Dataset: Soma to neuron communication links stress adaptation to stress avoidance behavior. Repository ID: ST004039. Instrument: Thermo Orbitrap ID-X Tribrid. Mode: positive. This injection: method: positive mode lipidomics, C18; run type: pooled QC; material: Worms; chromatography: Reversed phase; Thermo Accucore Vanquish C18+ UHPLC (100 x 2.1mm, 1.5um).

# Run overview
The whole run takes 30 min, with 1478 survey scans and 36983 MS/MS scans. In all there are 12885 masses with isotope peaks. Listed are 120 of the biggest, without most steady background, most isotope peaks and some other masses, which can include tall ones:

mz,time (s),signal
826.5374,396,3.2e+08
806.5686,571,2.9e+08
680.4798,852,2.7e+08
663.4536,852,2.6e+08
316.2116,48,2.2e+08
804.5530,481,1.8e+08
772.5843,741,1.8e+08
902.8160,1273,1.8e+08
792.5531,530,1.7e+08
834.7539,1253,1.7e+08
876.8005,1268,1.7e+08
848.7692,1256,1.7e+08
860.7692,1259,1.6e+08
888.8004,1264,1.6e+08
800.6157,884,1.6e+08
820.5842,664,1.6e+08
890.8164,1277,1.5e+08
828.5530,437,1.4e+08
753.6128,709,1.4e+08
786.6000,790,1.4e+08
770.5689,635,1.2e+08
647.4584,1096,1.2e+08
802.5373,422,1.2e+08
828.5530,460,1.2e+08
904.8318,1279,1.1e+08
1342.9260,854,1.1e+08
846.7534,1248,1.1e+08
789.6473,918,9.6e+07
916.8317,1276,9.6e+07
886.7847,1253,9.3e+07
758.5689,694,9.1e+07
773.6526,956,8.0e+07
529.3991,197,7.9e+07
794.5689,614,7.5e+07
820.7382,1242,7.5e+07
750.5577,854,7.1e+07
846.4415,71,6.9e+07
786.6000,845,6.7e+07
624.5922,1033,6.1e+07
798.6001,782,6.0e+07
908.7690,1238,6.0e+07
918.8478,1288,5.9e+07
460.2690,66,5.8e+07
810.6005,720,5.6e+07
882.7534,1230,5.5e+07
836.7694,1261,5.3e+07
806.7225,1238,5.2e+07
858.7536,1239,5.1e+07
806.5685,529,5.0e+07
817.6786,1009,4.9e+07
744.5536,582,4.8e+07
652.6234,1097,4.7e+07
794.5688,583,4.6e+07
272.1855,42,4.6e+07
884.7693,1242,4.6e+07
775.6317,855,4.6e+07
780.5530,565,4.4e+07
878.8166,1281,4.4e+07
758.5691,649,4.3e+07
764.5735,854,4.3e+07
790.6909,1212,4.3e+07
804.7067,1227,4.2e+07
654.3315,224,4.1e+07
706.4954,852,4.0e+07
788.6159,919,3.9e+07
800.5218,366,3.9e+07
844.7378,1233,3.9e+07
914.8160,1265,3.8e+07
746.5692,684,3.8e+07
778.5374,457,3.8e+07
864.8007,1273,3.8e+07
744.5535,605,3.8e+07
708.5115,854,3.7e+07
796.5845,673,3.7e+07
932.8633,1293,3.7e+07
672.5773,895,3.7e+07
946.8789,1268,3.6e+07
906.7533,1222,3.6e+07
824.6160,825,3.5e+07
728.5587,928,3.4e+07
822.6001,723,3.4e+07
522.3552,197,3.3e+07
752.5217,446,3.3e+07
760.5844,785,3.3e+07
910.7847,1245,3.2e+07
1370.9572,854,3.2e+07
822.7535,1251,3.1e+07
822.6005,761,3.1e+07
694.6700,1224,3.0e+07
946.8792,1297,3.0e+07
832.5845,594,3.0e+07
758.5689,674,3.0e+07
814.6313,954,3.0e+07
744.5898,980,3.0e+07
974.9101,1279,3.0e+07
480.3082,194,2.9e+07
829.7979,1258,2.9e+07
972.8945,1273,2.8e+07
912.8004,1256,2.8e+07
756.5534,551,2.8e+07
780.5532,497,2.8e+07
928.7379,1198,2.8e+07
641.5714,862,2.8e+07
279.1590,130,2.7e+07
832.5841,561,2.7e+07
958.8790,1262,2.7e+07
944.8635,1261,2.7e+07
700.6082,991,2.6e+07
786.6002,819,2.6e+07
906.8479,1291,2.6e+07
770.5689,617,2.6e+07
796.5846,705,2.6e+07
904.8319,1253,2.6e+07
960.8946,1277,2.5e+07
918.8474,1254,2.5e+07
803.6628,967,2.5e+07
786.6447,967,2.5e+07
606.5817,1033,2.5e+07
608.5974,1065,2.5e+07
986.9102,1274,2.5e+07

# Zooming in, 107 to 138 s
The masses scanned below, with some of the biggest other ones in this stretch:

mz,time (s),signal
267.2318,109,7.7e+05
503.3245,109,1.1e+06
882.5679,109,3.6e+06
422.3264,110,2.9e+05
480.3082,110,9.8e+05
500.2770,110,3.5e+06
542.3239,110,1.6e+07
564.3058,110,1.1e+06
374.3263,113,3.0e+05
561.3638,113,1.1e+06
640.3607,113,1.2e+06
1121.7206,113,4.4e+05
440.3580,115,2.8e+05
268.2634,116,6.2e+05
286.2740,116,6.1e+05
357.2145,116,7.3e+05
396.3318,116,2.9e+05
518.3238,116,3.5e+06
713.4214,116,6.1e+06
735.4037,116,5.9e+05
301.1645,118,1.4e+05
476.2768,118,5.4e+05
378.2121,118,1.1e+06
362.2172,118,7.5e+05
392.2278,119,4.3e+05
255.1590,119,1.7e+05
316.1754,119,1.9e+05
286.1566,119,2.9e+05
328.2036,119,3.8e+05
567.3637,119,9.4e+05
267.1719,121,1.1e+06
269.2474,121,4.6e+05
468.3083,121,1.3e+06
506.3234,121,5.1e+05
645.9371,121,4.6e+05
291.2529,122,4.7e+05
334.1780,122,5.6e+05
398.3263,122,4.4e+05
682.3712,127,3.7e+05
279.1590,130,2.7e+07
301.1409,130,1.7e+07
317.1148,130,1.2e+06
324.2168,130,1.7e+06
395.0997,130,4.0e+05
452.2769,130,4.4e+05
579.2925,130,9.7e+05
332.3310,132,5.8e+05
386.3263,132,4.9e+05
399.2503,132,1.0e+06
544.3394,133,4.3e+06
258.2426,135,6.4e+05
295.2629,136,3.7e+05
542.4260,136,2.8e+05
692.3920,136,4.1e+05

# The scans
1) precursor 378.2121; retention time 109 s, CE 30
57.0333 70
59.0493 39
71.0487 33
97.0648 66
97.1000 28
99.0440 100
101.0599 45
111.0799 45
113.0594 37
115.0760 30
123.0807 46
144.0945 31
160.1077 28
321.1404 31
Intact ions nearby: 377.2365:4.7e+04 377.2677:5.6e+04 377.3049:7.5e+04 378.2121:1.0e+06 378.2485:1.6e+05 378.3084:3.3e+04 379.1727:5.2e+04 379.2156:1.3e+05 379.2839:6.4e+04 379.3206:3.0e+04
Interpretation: Ion formula C17H32NO8+; adduct and structure open. Estimated probability 0.98.
Peaks: 57.0333 C3H5O+; 59.0493 C3H7O+; 71.0487 C4H7O+; 97.0648 C6H9O+; 97.1000 C7H13+; 99.0440 C5H7O2+; 101.0599 C5H9O2+; 111.0799 C7H11O+; 113.0594 C6H9O2+; 115.0760 C6H11O2+; 123.0807 C8H11O+

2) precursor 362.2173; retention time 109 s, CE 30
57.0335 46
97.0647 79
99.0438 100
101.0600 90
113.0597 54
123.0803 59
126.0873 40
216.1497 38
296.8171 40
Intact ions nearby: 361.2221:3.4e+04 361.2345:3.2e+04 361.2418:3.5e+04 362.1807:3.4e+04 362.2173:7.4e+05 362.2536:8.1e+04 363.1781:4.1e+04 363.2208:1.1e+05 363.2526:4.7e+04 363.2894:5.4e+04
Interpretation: C17H32NO7+; most likely C17H28O7 as [M+NH4]+. No structure assigned. This scan alone may not settle the call. Estimated probability 0.75.
Peaks: 57.0335 C3H5O+; 97.0647 C6H9O+; 99.0438 C5H7O2+; 101.0600 C5H9O2+; 113.0597 C6H9O2+; 123.0803 C8H11O+; 216.1497 C15H20O+•

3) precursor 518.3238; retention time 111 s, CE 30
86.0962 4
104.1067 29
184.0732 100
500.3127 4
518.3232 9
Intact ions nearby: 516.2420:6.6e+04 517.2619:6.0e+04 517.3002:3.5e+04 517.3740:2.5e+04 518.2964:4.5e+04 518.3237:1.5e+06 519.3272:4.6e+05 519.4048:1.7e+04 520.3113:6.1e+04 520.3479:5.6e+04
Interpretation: LPC 18:3, C26H48NO7P, [M+H]+; lysophosphatidylcholine by its class-specific fragments.
Peaks: 86.0962 C5H12N+; 104.1067 C5H14NO+; 184.0732 C5H15NO4P+; 500.3127 C26H47NO6P+ loss of H2O; 518.3232 C26H49NO7P+ precursor

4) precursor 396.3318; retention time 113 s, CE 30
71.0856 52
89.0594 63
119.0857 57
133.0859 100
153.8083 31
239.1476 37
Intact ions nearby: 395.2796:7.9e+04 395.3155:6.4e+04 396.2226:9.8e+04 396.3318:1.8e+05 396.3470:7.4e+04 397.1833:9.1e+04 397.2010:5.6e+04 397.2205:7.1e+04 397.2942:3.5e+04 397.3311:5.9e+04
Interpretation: C20H46NO6+; most likely C20H42O6 as [M+NH4]+. No structure assigned. Estimated probability 0.98.
Peaks: 71.0856 C5H11+; 89.0594 C4H9O2+; 119.0857 C9H11+; 133.0859 C6H13O3+; 239.1476 C10H23O6+
Ranked candidates for C20H42O6 [M+NH4]+: 6% CCCCCCCCC(C)OCCOCCOCCOCCOCCO; 5% 2-[2-[2-[2-(2-decoxyethoxy)ethoxy]ethoxy]ethoxy]ethanol, CCCCCCCCCCOCCOCCOCCOCCOCCO; 89% something else

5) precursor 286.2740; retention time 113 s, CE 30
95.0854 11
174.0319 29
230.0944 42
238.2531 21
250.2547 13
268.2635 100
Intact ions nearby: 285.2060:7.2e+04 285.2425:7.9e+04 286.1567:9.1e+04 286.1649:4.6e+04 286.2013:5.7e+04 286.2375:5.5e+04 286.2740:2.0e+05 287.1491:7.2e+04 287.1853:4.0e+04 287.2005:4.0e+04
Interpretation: C17H36NO2+; most likely C17H35NO2 as [M+H]+. No structure assigned. Estimated probability 0.98.
Peaks: 95.0854 C7H11+; 238.2531 C16H32N+ loss of CH4O2; 268.2635 C17H34NO+ loss of H2O

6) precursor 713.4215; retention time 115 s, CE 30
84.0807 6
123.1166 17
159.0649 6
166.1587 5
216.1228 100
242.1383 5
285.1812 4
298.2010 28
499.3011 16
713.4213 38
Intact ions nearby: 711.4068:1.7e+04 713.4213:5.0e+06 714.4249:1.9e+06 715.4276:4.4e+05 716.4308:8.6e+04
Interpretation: Best ion formula, uncertain: C36H61N2O12+. Estimated probability 0.67.
Peaks: 84.0807 C5H10N+; 123.1166 C9H15+; 159.0649 C7H11O4+; 166.1587 C11H20N+; 216.1228 C10H18NO4+; 242.1383 C12H20NO4+; 285.1812 C14H25N2O4+; 298.2010 C16H28NO4+; 499.3011 C25H43N2O8+; 713.4213 C36H61N2O12+ precursor

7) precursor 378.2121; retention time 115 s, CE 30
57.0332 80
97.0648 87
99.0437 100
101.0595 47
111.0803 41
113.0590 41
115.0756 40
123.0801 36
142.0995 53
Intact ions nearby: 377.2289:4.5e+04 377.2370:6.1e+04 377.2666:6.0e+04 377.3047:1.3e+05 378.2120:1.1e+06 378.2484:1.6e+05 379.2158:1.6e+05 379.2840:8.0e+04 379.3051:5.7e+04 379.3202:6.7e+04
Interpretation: Ion formula C17H32NO8+; adduct and structure open. Estimated probability 0.98.
Peaks: 57.0332 C3H5O+; 97.0648 C6H9O+; 99.0437 C5H7O2+; 101.0595 C5H9O2+; 111.0803 C7H11O+; 113.0590 C6H9O2+; 115.0756 C6H11O2+; 123.0801 C8H11O+

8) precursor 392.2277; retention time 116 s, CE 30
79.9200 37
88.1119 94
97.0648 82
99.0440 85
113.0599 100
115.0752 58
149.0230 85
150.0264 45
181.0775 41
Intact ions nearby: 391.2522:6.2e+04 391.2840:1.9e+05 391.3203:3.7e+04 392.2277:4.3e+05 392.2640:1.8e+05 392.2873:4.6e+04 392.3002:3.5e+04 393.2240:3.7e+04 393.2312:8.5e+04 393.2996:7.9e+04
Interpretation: Best ion formula, uncertain: C18H34NO8+. Estimated probability 0.74.
Peaks: 88.1119 C5H14N+; 97.0648 C6H9O+; 99.0440 C5H7O2+; 113.0599 C6H9O2+; 115.0752 C6H11O2+; 149.0230 C8H5O3+

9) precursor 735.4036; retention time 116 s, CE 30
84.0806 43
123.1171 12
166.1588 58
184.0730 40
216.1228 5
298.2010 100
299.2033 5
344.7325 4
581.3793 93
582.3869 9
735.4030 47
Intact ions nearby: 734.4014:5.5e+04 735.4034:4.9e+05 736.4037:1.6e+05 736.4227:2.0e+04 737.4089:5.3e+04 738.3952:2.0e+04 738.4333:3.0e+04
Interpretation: Small ions: 166.1588 C11H20N+, 84.0806 C5H10N+. Formula: undetermined. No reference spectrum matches.

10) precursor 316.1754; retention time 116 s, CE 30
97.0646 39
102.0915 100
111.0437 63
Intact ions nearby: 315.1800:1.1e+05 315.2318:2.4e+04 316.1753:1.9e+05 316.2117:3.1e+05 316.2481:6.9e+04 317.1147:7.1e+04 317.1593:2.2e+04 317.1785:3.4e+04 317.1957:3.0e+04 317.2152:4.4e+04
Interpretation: Ion formula C15H26NO6+; adduct and structure open. Estimated probability 0.91.
Peaks: 97.0646 C6H9O+; 102.0915 C5H12NO+; 111.0437 C6H7O2+

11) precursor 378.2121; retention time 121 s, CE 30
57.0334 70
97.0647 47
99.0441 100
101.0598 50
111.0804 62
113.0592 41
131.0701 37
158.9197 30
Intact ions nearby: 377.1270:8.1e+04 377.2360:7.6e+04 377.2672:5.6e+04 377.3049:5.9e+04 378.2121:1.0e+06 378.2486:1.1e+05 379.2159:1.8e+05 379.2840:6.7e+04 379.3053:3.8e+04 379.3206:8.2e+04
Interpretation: C17H32NO8+; most likely C17H28O8 as [M+NH4]+. No structure assigned. Estimated probability 0.89.
Peaks: 57.0334 C3H5O+; 97.0647 C6H9O+; 99.0441 C5H7O2+; 101.0598 C5H9O2+; 111.0804 C7H11O+; 113.0592 C6H9O2+; 131.0701 C6H11O3+
Ranked candidates for C17H28O8 [M+NH4]+: 29% C(OCC(COCC1CO1)(COCC1CO1)COCC1CO1)C1CO1; 5% CCC(=O)OCC(COC(=O)CC)(COC(=O)CC)COC(=O)CC; 66% something else

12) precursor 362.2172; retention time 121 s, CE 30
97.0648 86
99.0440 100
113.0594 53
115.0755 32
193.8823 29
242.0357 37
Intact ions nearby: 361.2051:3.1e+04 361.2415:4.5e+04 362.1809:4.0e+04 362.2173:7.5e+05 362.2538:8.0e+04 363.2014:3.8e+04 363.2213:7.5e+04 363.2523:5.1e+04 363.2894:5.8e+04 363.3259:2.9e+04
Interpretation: Ion formula C17H32NO7+; adduct and structure open. Estimated probability 0.97.
Peaks: 97.0648 C6H9O+; 99.0440 C5H7O2+; 113.0594 C6H9O2+; 115.0755 C6H11O2+
Ranked candidates for C17H28O7 [M+NH4]+: 11% [6-oxo-6-(2-prop-2-enoyloxyethoxy)hexyl] 6-hydroxyhexanoate, C=CC(=O)OCCOC(=O)CCCCCOC(=O)CCCCCO; 4% C=CC(=O)OCCCOC(C1COC(C)(C)O1)C1COC(C)(C)O1; 85% something else

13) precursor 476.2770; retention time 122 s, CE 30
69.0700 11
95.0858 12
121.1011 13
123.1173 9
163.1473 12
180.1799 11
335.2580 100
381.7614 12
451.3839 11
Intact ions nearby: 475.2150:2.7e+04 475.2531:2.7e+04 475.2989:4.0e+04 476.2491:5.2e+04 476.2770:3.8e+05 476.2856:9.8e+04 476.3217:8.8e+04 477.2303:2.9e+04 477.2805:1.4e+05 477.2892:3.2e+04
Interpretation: [M+H]+ of LPE 18:3, C23H42NO7P (rule-based lipid annotation).
Peaks: 69.0700 C5H9+; 95.0858 C7H11+; 121.1011 C9H13+; 123.1173 C9H15+; 163.1473 C12H19+; 335.2580 C21H35O3+

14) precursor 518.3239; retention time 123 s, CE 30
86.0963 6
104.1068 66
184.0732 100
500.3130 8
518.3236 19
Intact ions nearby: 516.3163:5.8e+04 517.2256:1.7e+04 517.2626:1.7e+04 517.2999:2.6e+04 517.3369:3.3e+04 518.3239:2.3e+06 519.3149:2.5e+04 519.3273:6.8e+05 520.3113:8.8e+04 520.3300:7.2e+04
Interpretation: Fragments are those of a lysophosphatidylcholine. Mass fits LPC 18:3, C26H48NO7P, as [M+H]+. The chain is known only by its carbons and double bonds.
Peaks: 86.0963 C5H12N+; 104.1068 C5H14NO+; 184.0732 C5H15NO4P+; 500.3130 C26H47NO6P+ loss of H2O; 518.3236 C26H49NO7P+ precursor

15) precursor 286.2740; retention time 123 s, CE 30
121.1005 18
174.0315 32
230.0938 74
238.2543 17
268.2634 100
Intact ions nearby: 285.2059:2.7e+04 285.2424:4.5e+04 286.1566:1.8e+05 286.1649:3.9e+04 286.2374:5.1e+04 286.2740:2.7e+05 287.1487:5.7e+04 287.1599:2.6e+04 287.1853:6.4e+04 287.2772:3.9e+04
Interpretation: C17H36NO2+; most likely C17H35NO2 as [M+H]+. No structure assigned. The spectrum may be mixed.

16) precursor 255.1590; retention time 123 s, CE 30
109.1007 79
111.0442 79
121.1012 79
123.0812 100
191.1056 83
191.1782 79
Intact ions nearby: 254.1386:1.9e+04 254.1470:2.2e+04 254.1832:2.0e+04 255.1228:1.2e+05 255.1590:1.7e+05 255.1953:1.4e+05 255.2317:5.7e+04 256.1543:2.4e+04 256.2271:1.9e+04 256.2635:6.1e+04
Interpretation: Best ion formula, uncertain: C14H23O4+. Estimated probability 0.69. The spectrum may be mixed.
Peaks: 109.1007 C8H13+; 111.0442 C6H7O2+; 121.1012 C9H13+; 191.1056 C12H15O2+

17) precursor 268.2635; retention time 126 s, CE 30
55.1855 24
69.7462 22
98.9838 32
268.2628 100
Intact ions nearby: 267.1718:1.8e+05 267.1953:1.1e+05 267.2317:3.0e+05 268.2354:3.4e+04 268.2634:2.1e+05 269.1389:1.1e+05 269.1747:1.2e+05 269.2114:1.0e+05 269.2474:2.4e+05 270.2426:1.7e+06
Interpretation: This mass peaks at the same time as that of scan 5, and together they fit one molecule, C17H35NO2, as [M+H]+ there and [M+H-H2O]+ here. That would make the ion C17H34NO+.

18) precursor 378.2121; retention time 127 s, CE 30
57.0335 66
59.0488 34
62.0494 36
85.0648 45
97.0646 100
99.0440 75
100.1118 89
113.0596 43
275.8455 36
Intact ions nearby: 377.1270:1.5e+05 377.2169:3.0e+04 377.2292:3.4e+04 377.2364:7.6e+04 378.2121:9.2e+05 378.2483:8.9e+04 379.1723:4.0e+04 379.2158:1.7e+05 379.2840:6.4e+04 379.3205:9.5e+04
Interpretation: Best ion formula, uncertain: C17H32NO8+. Estimated probability 0.68.
Peaks: 57.0335 C3H5O+; 59.0488 C3H7O+; 85.0648 C5H9O+; 97.0646 C6H9O+; 99.0440 C5H7O2+; 100.1118 C6H14N+; 113.0596 C6H9O2+

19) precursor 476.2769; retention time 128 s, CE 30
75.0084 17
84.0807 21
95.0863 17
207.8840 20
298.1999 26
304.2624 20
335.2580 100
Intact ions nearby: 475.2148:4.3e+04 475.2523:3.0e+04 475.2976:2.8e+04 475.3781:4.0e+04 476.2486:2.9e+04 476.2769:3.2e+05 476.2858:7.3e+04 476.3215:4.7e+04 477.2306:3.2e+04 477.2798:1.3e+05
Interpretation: [M+H]+ of LPE 18:3, C23H42NO7P (rule-based lipid annotation). The chain is known only by its carbons and double bonds.
Peaks: 75.0084 C2H3O3+; 84.0807 C5H10N+; 95.0863 C7H11+; 298.1999 C16H28NO4+; 304.2624 C20H34NO+; 335.2580 C21H35O3+

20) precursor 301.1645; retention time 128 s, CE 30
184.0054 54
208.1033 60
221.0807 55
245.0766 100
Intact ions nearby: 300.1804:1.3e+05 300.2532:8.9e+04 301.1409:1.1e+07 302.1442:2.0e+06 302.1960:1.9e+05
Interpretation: Best ion formula, uncertain: C15H25O6+. This scan alone may not settle the call. The spectrum may be mixed.

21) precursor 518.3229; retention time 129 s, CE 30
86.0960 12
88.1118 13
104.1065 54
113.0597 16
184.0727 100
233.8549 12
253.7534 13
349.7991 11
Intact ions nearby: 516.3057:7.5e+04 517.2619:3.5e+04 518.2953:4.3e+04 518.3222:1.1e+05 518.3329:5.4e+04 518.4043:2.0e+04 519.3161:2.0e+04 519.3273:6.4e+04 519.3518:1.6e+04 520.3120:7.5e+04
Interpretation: C26H49NO7P+; most likely C26H48NO7P as [M+H]+. No structure assigned. Estimated probability 0.87. The spectrum may be mixed.
Peaks: 86.0960 C5H12N+; 88.1118 C5H14N+; 104.1065 C5H14NO+; 113.0597 C6H9O2+; 184.0727 C5H15NO4P+

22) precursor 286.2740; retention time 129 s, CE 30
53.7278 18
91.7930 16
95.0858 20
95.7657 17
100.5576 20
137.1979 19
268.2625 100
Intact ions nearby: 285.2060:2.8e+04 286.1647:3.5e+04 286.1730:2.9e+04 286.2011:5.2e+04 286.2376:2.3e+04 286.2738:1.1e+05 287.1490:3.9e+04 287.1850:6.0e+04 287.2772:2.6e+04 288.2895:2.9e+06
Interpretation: Ion formula C17H36NO2+; adduct and structure open. This scan alone may not settle the call. Estimated probability 0.97. The spectrum may be mixed.
Peaks: 95.0858 C7H11+; 268.2625 C17H34NO+ loss of H2O

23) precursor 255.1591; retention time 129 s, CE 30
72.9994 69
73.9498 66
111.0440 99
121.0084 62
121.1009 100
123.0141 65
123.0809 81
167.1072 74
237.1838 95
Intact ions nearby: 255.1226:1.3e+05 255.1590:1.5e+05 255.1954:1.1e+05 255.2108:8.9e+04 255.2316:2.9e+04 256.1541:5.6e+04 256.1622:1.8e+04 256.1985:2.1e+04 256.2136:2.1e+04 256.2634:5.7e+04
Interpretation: Best ion formula, uncertain: C14H23O4+. This scan alone may not settle the call. The spectrum may be mixed.

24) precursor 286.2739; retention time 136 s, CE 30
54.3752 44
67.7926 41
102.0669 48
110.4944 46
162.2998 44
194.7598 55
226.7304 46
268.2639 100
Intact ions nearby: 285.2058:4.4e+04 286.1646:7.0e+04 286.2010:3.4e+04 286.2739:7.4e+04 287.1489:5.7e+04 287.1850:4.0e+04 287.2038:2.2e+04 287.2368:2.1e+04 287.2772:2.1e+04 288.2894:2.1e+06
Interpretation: Ion formula C17H36NO2+; adduct and structure open. This scan alone may not settle the call. Some main peaks are unassigned, so the spectrum may be mixed. The spectrum may be mixed.

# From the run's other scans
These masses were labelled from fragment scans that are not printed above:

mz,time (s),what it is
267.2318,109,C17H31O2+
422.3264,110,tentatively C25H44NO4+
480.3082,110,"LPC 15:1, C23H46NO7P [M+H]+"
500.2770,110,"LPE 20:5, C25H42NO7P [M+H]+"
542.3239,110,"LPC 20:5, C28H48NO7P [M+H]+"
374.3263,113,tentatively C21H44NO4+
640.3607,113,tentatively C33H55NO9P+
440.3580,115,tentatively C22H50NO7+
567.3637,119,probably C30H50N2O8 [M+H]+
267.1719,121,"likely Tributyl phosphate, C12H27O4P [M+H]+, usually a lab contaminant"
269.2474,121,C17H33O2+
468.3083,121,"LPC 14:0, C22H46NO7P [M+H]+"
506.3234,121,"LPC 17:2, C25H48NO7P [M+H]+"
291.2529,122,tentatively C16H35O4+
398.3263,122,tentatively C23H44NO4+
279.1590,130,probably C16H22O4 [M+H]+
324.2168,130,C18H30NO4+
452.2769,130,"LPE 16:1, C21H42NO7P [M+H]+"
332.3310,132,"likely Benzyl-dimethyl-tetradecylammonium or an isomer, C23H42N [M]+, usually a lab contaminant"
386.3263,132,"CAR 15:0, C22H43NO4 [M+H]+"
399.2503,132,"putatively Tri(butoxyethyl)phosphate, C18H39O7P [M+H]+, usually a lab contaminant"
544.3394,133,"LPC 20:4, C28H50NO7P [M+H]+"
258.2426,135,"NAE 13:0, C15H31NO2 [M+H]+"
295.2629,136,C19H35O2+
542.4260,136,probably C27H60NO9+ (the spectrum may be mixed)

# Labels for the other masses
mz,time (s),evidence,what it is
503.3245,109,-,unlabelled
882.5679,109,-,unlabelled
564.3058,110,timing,probably [M+Na]+ of the molecule that gives 542.3239 (LPC 20:5)
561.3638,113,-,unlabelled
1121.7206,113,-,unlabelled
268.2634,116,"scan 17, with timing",probably [M+H-H2O]+ of the molecule that gives 286.2740 (C17H35NO2)
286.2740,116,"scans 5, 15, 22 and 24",probably C17H35NO2 [M+H]+
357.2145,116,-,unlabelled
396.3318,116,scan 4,probably C20H42O6 [M+NH4]+
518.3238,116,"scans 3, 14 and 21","LPC 18:3, C26H48NO7P [M+H]+"
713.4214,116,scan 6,tentatively C36H61N2O12+
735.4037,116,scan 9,unlabelled
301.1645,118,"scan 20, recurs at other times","tentatively C15H25O6+ (the spectrum may be mixed) (perhaps background, or a peak's tail)"
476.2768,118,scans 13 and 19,"LPE 18:3, C23H42NO7P [M+H]+"
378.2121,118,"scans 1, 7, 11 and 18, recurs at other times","probably C17H28O8 [M+NH4]+ (perhaps background, or a peak's tail)"
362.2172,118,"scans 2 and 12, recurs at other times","probably C17H28O7 [M+NH4]+ (perhaps background, or a peak's tail)"
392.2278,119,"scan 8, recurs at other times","tentatively C18H34NO8+ (perhaps background, or a peak's tail)"
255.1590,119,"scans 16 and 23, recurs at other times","tentatively C14H23O4+ (the spectrum may be mixed) (perhaps background, or a peak's tail)"
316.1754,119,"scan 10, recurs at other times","C15H26NO6+ (perhaps background, or a peak's tail)"
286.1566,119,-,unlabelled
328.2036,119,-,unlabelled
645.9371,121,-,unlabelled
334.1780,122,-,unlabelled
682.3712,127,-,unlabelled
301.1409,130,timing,probably [M+Na]+ of the molecule that gives 279.1590 (C16H22O4)
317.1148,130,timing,probably [M+K]+ of the molecule that gives 279.1590 (C16H22O4)
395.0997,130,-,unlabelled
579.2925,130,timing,probably [2M+Na]+ of the molecule that gives 279.1590 (C16H22O4)
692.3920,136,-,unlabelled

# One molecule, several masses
- At 110 s, 2 masses probably come from one molecule, LPC 20:5 (C28H48NO7P): 542.3239 [M+H]+ and 564.3058 [M+Na]+.
- At 116 s, 2 masses probably come from one molecule, C17H35NO2: 286.2740 [M+H]+ and 268.2634 [M+H-H2O]+.
- At 130 s, 4 masses probably come from one molecule, C16H22O4: 279.1590 [M+H]+, 301.1409 [M+Na]+, 317.1148 [M+K]+ and 579.2925 [2M+Na]+.